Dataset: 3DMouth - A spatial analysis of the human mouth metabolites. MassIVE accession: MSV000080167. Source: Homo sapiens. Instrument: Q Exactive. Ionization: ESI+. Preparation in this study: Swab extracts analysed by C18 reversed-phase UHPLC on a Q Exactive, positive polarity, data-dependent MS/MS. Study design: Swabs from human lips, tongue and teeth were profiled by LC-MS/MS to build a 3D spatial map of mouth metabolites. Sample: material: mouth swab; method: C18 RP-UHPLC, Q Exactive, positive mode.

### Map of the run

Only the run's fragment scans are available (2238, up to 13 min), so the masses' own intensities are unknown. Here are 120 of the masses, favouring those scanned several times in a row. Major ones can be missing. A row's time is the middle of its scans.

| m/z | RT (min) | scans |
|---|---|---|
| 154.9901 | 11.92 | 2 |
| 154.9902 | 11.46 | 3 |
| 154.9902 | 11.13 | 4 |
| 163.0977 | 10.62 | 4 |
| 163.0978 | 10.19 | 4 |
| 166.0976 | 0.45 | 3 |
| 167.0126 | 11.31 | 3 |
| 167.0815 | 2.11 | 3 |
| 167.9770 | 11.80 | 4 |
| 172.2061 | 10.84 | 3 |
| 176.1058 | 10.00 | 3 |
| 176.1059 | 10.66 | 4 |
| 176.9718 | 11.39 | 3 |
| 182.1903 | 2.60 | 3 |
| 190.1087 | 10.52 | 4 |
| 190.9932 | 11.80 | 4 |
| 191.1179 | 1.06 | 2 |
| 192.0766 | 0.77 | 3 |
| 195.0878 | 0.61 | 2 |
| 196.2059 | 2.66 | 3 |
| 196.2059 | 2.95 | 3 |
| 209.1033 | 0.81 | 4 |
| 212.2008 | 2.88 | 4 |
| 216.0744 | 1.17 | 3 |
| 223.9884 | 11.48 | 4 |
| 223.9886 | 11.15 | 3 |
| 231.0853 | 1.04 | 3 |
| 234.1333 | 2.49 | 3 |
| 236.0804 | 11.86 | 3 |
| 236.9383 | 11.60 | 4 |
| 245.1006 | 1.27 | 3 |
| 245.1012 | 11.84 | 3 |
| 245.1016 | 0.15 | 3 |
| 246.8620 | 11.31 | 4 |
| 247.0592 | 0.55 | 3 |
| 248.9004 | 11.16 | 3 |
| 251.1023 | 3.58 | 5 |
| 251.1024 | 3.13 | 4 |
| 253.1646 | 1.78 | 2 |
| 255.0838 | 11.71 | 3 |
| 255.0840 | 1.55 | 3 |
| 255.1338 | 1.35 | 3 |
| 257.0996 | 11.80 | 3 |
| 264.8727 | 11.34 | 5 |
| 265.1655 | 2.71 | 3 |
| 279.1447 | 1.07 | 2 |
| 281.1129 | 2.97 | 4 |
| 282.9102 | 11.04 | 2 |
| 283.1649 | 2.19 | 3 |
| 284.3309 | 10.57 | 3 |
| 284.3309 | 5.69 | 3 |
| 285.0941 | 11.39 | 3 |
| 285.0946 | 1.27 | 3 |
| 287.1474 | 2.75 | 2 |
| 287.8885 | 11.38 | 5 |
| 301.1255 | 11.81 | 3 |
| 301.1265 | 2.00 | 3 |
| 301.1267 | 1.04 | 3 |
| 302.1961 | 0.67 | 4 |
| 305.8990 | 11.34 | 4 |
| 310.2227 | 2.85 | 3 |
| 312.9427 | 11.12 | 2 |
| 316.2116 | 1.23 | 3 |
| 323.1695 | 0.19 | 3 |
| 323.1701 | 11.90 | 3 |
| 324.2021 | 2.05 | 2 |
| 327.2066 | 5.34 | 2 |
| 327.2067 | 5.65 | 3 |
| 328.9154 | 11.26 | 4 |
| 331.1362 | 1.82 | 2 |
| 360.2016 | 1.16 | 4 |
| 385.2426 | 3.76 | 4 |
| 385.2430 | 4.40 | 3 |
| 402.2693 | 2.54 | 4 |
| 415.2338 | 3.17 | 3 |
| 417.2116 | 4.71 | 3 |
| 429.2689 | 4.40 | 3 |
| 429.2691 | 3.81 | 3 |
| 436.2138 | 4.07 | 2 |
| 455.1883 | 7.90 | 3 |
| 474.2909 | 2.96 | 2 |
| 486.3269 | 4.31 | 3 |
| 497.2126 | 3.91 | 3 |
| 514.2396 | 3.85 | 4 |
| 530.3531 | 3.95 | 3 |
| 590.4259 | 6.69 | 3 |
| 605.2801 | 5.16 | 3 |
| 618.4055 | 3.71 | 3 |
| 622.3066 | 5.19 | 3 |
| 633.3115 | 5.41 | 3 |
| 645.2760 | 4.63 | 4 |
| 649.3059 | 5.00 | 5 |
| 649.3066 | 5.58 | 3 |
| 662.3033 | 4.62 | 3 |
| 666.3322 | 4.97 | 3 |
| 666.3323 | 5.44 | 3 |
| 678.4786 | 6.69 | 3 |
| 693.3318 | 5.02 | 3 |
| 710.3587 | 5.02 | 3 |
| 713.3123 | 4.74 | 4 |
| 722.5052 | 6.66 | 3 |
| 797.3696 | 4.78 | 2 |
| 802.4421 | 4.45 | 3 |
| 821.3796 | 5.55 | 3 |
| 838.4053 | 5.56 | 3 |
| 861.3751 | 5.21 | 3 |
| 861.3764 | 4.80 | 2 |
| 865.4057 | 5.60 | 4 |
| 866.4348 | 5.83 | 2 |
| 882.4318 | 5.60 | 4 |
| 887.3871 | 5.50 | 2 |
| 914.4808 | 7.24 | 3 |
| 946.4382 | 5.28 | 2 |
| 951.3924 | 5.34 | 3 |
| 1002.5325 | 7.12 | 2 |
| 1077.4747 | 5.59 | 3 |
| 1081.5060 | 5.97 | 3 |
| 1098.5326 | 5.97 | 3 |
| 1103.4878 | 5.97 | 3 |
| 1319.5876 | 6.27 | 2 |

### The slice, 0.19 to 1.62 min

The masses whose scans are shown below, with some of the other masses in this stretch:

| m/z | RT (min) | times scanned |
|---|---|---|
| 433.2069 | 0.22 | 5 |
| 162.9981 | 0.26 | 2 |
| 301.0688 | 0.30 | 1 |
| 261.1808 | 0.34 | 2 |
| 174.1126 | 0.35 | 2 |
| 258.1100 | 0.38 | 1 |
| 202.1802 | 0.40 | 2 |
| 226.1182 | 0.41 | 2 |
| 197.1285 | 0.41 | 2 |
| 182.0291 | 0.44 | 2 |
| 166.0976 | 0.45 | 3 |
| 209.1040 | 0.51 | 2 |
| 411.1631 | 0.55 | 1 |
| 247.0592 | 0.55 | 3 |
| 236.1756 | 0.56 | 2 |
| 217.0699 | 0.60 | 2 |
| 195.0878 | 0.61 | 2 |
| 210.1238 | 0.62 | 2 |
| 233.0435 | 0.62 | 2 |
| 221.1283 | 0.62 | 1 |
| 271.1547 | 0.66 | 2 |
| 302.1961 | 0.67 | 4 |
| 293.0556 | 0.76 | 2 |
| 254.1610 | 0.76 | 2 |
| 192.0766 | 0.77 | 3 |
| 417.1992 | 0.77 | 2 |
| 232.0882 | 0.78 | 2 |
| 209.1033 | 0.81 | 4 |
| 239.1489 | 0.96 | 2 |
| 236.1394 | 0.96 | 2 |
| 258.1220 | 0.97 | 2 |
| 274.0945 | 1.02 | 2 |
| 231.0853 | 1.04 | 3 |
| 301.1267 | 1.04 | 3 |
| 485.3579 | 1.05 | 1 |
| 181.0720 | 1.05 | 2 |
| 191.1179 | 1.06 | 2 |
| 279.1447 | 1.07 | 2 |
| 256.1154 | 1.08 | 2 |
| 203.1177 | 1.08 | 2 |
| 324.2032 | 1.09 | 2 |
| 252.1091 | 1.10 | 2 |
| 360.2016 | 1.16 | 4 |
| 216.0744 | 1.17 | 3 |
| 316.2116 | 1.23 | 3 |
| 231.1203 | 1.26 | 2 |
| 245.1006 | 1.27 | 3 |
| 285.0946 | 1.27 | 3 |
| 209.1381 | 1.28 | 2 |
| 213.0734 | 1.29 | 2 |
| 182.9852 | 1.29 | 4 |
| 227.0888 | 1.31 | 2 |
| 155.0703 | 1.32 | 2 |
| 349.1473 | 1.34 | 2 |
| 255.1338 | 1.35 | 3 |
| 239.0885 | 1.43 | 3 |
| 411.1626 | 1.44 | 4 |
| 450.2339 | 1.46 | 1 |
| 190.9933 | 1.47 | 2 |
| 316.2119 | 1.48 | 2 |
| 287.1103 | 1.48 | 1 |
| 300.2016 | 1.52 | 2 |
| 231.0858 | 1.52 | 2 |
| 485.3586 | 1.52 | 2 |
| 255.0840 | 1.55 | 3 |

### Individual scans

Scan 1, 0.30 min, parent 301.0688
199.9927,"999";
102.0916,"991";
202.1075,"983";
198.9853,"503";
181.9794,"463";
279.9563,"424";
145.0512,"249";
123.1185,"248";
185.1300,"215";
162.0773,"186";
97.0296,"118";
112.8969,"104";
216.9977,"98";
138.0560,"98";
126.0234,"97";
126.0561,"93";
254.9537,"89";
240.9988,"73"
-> Unassigned.

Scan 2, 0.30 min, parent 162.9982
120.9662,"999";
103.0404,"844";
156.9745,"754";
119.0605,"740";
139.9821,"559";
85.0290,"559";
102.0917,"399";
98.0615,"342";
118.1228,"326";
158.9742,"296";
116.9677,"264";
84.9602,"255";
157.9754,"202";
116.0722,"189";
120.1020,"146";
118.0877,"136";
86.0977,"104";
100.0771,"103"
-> Likely inorganic or metal-containing ion. A better scan would help confirm this. (p = 0.74)

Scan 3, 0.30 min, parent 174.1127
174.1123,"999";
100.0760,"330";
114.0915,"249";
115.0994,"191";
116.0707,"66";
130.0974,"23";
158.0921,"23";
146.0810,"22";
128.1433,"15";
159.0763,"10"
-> Ion C8H16NO3+, likely [M+H]+ of C8H15NO3; structure open. (p = 0.73).
Peaks:
100.0760: C5H10NO+ loss of C3H6O2
114.0915: C6H12NO+ loss of C2H4O2
116.0707: C5H10NO2+ loss of C3H6O
146.0810: C6H12NO3+ loss of C2H4
174.1123: C8H16NO3+ precursor
Structure candidates for C8H15NO3 [M+H]+, most likely first:
CC(=O)CC(C)NC(C)C(=O)O 13%
not listed 87%

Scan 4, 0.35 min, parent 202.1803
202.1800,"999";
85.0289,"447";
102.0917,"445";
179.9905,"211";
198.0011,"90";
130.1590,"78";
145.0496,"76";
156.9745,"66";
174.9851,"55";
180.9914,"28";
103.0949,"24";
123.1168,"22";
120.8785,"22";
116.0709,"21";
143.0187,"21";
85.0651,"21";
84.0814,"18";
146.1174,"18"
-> Tentatively 4-Hydroxy-1-(2-hydroxyethyl)-2,2,6,6-tetramethylpiperidine, CC1(C)CC(O)CC(C)(C)N1CCO (C11H23NO2, [M+H]+). (p = 0.67).
Peaks:
85.0289: C4H5O2+
85.0651: C5H9O+
102.0917: C5H12NO+
116.0709: C5H10NO2+ loss of C6H14
123.1168: C9H15+
130.1590: C8H20N+ loss of C3H4O2
202.1800: C11H24NO2+ precursor
Structure candidates for C11H23NO2 [M+H]+, most likely first:
4-Hydroxy-1-(2-hydroxyethyl)-2,2,6,6-tetramethylpiperidine, CC1(C)CC(O)CC(C)(C)N1CCO 67%
not listed 33%

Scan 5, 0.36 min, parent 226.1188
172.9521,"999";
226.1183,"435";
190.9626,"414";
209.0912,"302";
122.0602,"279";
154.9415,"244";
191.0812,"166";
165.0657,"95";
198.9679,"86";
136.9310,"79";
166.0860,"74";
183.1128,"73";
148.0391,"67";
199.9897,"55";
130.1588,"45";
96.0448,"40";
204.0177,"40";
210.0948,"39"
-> Losses from the precursor: NH3 to 209.0912, H2O + NH3 to 191.0812.

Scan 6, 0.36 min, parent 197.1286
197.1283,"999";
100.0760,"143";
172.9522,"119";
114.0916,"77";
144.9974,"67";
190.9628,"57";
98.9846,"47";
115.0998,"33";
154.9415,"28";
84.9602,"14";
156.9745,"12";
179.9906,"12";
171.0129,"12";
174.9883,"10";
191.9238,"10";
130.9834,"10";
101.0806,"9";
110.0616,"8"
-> Ion formula probably C10H17N2O2+.

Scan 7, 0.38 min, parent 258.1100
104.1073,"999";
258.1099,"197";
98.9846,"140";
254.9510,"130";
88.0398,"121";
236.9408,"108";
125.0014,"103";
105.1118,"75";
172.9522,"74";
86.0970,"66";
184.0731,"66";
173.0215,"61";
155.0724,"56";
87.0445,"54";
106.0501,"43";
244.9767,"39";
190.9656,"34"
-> The ion is C8H21NO6P+. (p = 0.99). Class: Glycerophospholipids.
Peaks:
86.0970: C5H12N+
87.0445: C4H7O2+
88.0398: C3H6NO2+
98.9846: H4O4P+
104.1073: C5H14NO+
106.0501: C3H8NO3+
125.0014: C2H6O4P+
173.0215: C3H10O6P+ loss of C5H11N
184.0731: C5H15NO4P+ loss of C3H6O2
258.1099: C8H21NO6P+ precursor

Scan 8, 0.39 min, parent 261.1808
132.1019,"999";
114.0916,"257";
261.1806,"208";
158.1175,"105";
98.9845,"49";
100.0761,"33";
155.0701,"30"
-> Ion formula probably C12H25N2O4+. (p = 0.85).
Peaks:
114.0916: C6H12NO+
132.1019: C6H14NO2+
158.1175: C8H16NO2+
261.1806: C12H25N2O4+ precursor

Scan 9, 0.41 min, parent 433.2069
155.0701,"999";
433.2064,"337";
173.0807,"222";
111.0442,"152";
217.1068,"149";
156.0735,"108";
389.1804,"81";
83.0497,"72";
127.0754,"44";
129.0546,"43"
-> Tentatively 1,4,7,14,17,20-hexaoxacyclohexacosane-8,13,21,26-tetrone, O=C1CCCCC(=O)OCCOCCOC(=O)CCCCC(=O)OCCOCCO1 (C20H32O10, [M+H]+). (p = 0.67). Class: Carboxylic acids and derivatives.
Peaks:
83.0497: C5H7O+
111.0442: C6H7O2+
127.0754: C7H11O2+
129.0546: C6H9O3+
173.0807: C8H13O4+
217.1068: C10H17O5+
389.1804: C18H29O9+ loss of C2H4O
433.2064: C20H33O10+ precursor
Structure candidates for C20H32O10 [M+H]+, most likely first:
1,4,7,14,17,20-hexaoxacyclohexacosane-8,13,21,26-tetrone, O=C1CCCCC(=O)OCCOCCOC(=O)CCCCC(=O)OCCOCCO1 67%
not listed 33%

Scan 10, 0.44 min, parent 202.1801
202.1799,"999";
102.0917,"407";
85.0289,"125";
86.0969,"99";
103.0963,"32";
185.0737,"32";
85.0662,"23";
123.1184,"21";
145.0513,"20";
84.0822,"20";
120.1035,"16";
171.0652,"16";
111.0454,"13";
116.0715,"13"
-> The ion is C11H24NO2+. (p = 1.00).
Peaks:
84.0822: C5H10N+
85.0289: C4H5O2+
85.0662: C5H9O+
86.0969: C5H12N+
102.0917: C5H12NO+
120.1035: C5H14NO2+ loss of C6H10
123.1184: C9H15+
202.1799: C11H24NO2+ precursor
Structure candidates for C11H23NO2 [M+H]+, most likely first:
4-Hydroxy-1-(2-hydroxyethyl)-2,2,6,6-tetramethylpiperidine, CC1(C)CC(O)CC(C)(C)N1CCO 11%
not listed 89%

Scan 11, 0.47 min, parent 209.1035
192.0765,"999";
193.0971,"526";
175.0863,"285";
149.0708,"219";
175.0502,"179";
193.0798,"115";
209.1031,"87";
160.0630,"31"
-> Ion C9H13N4O2+, likely [M+H]+ of C9H12N4O2; structure open. (p = 0.72).
Peaks:
149.0708: C8H9N2O+ loss of CH4N2O
192.0765: C9H10N3O2+ loss of NH3
209.1031: C9H13N4O2+ precursor
Structure candidates for C9H12N4O2 [M+H]+, most likely first:
[3-(carbamoylamino)-4-methylphenyl]urea, Cc1ccc(NC(N)=O)cc1NC(N)=O 41%
[3-(carbamoylamino)-2-methylphenyl]urea, Cc1c(NC(N)=O)cccc1NC(N)=O 3%
not listed 56%

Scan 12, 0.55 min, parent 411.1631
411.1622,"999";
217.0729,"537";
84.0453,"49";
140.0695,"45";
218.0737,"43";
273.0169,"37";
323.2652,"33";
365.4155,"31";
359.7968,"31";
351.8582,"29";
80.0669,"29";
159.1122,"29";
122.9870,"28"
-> The ion is C18H28NaO9+. (p = 0.91). Class: Carboxylic acids and derivatives. Another ion of the same compound would help confirm this.
Peaks:
217.0729: C9H13O6+
411.1622: C18H28NaO9+ precursor

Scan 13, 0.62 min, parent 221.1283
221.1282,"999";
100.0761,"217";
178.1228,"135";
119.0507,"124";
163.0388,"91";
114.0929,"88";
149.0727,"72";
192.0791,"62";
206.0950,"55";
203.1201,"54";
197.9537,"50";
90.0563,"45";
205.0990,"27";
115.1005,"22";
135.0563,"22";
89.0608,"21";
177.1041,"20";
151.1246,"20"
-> The ion is C12H17N2O2+. (p = 1.00).
Peaks:
90.0563: C3H8NO2+
100.0761: C5H10NO+
114.0929: C6H12NO+
119.0507: C8H7O+
135.0563: C7H7N2O+ loss of C5H10O
149.0727: C8H9N2O+ loss of C4H8O
151.1246: C9H15N2+ loss of C3H2O2
177.1041: C10H13N2O+ loss of C2H4O
178.1228: C11H16NO+ loss of HNCO
203.1201: C12H15N2O+ loss of H2O
205.0990: C11H13N2O2+ loss of CH4
221.1282: C12H17N2O2+ precursor

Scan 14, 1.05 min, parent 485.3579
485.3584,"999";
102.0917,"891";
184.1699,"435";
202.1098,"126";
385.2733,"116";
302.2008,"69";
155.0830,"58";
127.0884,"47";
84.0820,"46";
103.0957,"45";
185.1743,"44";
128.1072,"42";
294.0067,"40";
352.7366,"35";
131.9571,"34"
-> Ion C26H49N2O6+, likely [M+H]+ of C26H48N2O6; structure open. (p = 0.96).
Peaks:
84.0820: C5H10N+
102.0917: C5H12NO+
127.0884: C6H11N2O+
128.1072: C7H14NO+
184.1699: C11H22NO+
202.1098: C9H16NO4+
485.3584: C26H49N2O6+ precursor
Structure candidates for C26H48N2O6 [M+H]+, most likely first:
CC1(C)CC(OC(=O)CCC(=O)OC2CC(C)(C)N(CCO)C(C)(C)C2)CC(C)(C)N1CCO 49%
CCON1C(C)(C)CC(OC(=O)CCC(=O)OC2CC(C)(C)N(OCC)C(C)(C)C2)CC1(C)C 5%
not listed 46%

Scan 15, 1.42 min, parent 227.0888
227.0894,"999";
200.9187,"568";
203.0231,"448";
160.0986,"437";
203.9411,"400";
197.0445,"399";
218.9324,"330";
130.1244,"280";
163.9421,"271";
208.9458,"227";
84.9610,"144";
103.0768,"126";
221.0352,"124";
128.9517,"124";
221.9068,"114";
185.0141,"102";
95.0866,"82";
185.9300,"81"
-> Likely inorganic or metal-containing ion. A better scan would help confirm this. (p = 0.78)

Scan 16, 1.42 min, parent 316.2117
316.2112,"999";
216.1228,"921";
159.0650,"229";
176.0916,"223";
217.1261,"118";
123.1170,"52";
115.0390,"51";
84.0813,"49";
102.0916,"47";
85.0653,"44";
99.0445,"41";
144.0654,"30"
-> Tentatively COC(=O)CCC(=O)OCCN1C(C)(C)CC(O)CC1(C)C (C16H29NO5, [M+H]+). (p = 0.66).
Peaks:
84.0813: C5H10N+
85.0653: C5H9O+
99.0445: C5H7O2+
102.0916: C5H12NO+
115.0390: C5H7O3+
123.1170: C9H15+
159.0650: C7H11O4+
176.0916: C7H14NO4+
216.1228: C10H18NO4+
316.2112: C16H30NO5+ precursor
Structure candidates for C16H29NO5 [M+H]+, most likely first:
COC(=O)CCC(=O)OCCN1C(C)(C)CC(O)CC1(C)C 66%
C=C(CC(=O)OC)OOCCN1C(C)(C)CC(O)CC1(C)C 6%
COC(=O)CCC(=O)OCCN1C(C)(C)CCC(O)C1(C)C 3%
not listed 25%

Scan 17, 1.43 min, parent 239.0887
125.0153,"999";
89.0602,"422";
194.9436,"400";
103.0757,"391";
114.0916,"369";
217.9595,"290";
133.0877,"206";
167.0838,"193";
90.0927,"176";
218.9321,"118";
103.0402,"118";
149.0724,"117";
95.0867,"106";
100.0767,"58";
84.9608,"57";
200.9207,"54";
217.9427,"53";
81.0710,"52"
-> Fragments with one fitting formula: 95.0867 C7H11+, 89.0602 C4H9O2+, 81.0710 C6H9+. Often a marker: 89.0602 (polyethylene glycol unit); isomers are possible.

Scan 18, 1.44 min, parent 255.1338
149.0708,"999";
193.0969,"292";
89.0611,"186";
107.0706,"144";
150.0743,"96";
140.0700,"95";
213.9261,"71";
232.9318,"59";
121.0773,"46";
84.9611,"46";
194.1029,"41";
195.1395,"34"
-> [M+H]+ of C12H18N2O4; a weak lead is Cc1ccc(NC(=O)OCCOCCO)cc1N or something close to it. (p = 0.51). Class: Benzene and substituted derivatives.
Peaks:
89.0611: C4H9O2+
107.0706: C4H11O3+
121.0773: C7H9N2+
140.0700: C7H10NO2+
149.0708: C8H9N2O+
193.0969: C10H13N2O2+ loss of C2H6O2
Structure candidates for C12H18N2O4 [M+H]+, most likely first:
Cc1ccc(NC(=O)OCCOCCO)cc1N 39%
Cc1ccc(N)cc1NC(=O)OCCOCCO 21%
Cc1c(N)cccc1NC(=O)OCCOCCO 15%
not listed 25%

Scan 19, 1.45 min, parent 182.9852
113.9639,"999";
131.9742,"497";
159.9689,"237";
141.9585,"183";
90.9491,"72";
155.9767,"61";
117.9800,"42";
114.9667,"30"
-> Likely inorganic or metal-containing ion. (p = 0.80)

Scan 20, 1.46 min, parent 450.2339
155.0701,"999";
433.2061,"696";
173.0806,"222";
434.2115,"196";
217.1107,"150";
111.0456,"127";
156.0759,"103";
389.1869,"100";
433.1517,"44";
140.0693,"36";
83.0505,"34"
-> [M+NH4]+ of C20H32O10, probably 1,4,7,14,17,20-hexaoxacyclohexacosane-8,13,21,26-tetrone, O=C1CCCCC(=O)OCCOCCOC(=O)CCCCC(=O)OCCOCCO1. (p = 0.73). Class: Carboxylic acids and derivatives.
Peaks:
111.0456: C6H7O2+
173.0806: C8H13O4+
433.2061: C20H33O10+ loss of NH3
Structure candidates for C20H32O10 [M+NH4]+, most likely first:
1,4,7,14,17,20-hexaoxacyclohexacosane-8,13,21,26-tetrone, O=C1CCCCC(=O)OCCOCCOC(=O)CCCCC(=O)OCCOCCO1 73%
not listed 27%

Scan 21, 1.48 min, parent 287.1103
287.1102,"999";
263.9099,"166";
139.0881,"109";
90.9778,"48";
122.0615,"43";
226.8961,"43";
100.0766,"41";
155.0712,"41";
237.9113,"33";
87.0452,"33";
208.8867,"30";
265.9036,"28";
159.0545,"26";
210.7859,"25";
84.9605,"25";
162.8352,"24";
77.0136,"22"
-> Likely inorganic or metal-containing ion. A better scan would help confirm this. (p = 0.73)

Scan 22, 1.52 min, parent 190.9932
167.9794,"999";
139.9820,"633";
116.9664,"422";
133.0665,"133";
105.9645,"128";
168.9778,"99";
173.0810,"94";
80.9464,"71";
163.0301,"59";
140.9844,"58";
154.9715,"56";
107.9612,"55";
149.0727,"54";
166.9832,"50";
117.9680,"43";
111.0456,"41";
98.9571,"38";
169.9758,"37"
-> Likely inorganic or metal-containing ion. (p = 0.80)

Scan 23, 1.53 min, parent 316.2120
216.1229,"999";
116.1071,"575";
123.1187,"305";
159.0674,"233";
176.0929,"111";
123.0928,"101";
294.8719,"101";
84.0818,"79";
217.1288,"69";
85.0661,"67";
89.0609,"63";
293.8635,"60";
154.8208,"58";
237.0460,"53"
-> Formula candidates: C16H30NO5+, score 0.66. Top candidate: [M+H]+ of C16H29NO5. If C16H30NO5+: peaks explained: 216.1229 C10H18NO4+, 176.0929 C7H14NO4+, 123.1187 C9H15+, 116.1071 C6H14NO+, 89.0609 C4H9O2+, 85.0661 C5H9O+, 84.0818 C5H10N+.

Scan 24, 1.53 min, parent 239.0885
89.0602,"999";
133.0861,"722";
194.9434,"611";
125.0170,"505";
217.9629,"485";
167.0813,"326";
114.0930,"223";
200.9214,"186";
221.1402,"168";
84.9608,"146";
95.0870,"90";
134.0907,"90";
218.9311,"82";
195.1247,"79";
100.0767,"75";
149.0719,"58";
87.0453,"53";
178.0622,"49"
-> Fragments with one fitting formula: 95.0870 C7H11+, 89.0602 C4H9O2+, 87.0453 C4H7O2+. Often a marker: 89.0602 (polyethylene glycol unit); isomers are possible.

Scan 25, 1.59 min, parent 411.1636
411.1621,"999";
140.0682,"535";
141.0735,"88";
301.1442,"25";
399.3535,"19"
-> The ion is C18H28NaO9+. Another ion of the same compound would help confirm this.

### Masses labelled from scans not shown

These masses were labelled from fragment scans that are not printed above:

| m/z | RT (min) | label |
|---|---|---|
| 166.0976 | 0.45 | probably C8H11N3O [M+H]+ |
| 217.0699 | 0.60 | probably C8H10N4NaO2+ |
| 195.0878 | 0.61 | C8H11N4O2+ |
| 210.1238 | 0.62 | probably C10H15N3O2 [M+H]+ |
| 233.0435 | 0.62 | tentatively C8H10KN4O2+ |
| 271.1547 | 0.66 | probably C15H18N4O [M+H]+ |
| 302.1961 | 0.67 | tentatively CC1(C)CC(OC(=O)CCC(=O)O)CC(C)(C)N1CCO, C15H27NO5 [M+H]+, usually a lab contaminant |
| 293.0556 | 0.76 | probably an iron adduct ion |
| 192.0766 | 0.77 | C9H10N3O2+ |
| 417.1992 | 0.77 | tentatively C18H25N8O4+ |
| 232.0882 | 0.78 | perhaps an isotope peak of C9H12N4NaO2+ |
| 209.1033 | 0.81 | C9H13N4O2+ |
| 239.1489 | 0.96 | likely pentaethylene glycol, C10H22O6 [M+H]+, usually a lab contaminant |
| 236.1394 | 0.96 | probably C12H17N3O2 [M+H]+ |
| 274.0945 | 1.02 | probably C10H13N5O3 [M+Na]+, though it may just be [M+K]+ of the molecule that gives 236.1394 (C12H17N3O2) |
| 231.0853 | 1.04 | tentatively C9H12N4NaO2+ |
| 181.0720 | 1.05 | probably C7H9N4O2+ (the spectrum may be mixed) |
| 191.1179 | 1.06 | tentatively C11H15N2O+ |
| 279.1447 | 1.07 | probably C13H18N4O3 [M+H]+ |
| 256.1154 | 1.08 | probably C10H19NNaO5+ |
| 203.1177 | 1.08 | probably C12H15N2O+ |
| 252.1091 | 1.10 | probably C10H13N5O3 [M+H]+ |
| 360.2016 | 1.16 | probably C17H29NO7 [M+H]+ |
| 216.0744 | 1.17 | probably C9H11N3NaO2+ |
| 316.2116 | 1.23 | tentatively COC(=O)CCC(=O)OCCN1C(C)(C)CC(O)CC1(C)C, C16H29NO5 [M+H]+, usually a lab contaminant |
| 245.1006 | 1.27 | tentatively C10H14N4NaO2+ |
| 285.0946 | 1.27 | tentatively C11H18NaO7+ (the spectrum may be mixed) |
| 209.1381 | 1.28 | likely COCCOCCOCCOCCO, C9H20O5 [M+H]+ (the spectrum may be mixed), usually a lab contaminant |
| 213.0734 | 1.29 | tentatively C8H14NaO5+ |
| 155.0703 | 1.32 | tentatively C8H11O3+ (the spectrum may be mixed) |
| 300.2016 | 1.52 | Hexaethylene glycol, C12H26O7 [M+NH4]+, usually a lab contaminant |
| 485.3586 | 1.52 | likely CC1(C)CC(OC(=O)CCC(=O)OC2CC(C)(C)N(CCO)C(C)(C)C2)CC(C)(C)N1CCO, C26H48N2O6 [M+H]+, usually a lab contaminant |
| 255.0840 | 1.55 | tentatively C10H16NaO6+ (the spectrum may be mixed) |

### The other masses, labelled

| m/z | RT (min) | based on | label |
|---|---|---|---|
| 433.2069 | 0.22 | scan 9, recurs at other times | tentatively 1,4,7,14,17,20-hexaoxacyclohexacosane-8,13,21,26-tetrone, C20H32O10 [M+H]+, usually a lab contaminant (perhaps background, or a peak's tail) |
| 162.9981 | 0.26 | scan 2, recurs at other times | probably an inorganic or metal-containing ion (perhaps background, or a peak's tail) |
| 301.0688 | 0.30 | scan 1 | unassigned |
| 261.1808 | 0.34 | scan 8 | tentatively C12H25N2O4+ |
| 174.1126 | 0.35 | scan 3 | probably C8H15NO3 [M+H]+ |
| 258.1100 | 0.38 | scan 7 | C8H21NO6P+ |
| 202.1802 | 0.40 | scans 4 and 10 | tentatively 4-Hydroxy-1-(2-hydroxyethyl)-2,2,6,6-tetramethylpiperidine, C11H23NO2 [M+H]+, usually a lab contaminant |
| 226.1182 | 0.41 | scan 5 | unassigned |
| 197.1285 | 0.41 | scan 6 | tentatively C10H17N2O2+ |
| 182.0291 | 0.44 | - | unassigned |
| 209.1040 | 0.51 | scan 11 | probably C9H12N4O2 [M+H]+ |
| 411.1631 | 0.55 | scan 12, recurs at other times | probably C18H28NaO9+ (perhaps background, or a peak's tail) |
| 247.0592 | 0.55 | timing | probably [M+K]+ of the molecule that gives 209.1040 (C9H12N4O2) |
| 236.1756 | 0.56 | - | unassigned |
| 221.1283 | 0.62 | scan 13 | C12H17N2O2+ |
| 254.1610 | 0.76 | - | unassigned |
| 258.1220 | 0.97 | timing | probably [M+Na]+ of the molecule that gives 236.1394 (C12H17N3O2) |
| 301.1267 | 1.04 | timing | probably [M+Na]+ of the molecule that gives 279.1447 (C13H18N4O3) |
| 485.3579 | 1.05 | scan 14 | probably C26H48N2O6 [M+H]+ |
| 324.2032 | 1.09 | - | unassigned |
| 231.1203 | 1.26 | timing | probably [M+Na]+ of the molecule that gives 209.1381 (likely COCCOCCOCCOCCO), usually a lab contaminant |
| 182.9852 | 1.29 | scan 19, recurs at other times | probably an inorganic or metal-containing ion (perhaps background, or a peak's tail) |
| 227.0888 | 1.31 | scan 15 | probably an inorganic or metal-containing ion |
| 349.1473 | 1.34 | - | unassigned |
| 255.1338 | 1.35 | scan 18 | tentatively Cc1ccc(NC(=O)OCCOCCO)cc1N or an isomer, C12H18N2O4 [M+H]+ |
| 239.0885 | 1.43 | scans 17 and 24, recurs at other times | unassigned (perhaps background, or a peak's tail) |
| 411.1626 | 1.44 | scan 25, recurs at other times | probably C18H28NaO9+ (perhaps background, or a peak's tail) |
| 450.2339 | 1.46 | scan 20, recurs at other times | likely 1,4,7,14,17,20-hexaoxacyclohexacosane-8,13,21,26-tetrone, C20H32O10 [M+NH4]+, usually a lab contaminant (perhaps background, or a peak's tail) |
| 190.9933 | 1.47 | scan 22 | probably an inorganic or metal-containing ion |
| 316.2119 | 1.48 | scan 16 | tentatively COC(=O)CCC(=O)OCCN1C(C)(C)CC(O)CC1(C)C, C16H29NO5 [M+H]+, usually a lab contaminant |
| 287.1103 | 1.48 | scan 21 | probably an inorganic or metal-containing ion |
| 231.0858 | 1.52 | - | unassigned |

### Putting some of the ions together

- At 0.51 min, 2 masses probably come from one molecule, C9H12N4O2: 209.1040 [M+H]+ and 247.0592 [M+K]+.
- At 0.96 min, 2 masses probably come from one molecule, C12H17N3O2: 236.1394 [M+H]+ and 258.1220 [M+Na]+.
- At 1.07 min, 2 masses probably come from one molecule, C13H18N4O3: 279.1447 [M+H]+ and 301.1267 [M+Na]+.
- At 1.28 min, 2 masses probably come from one molecule, likely COCCOCCOCCOCCO (C9H20O5), usually a lab contaminant: 209.1381 [M+H]+ and 231.1203 [M+Na]+.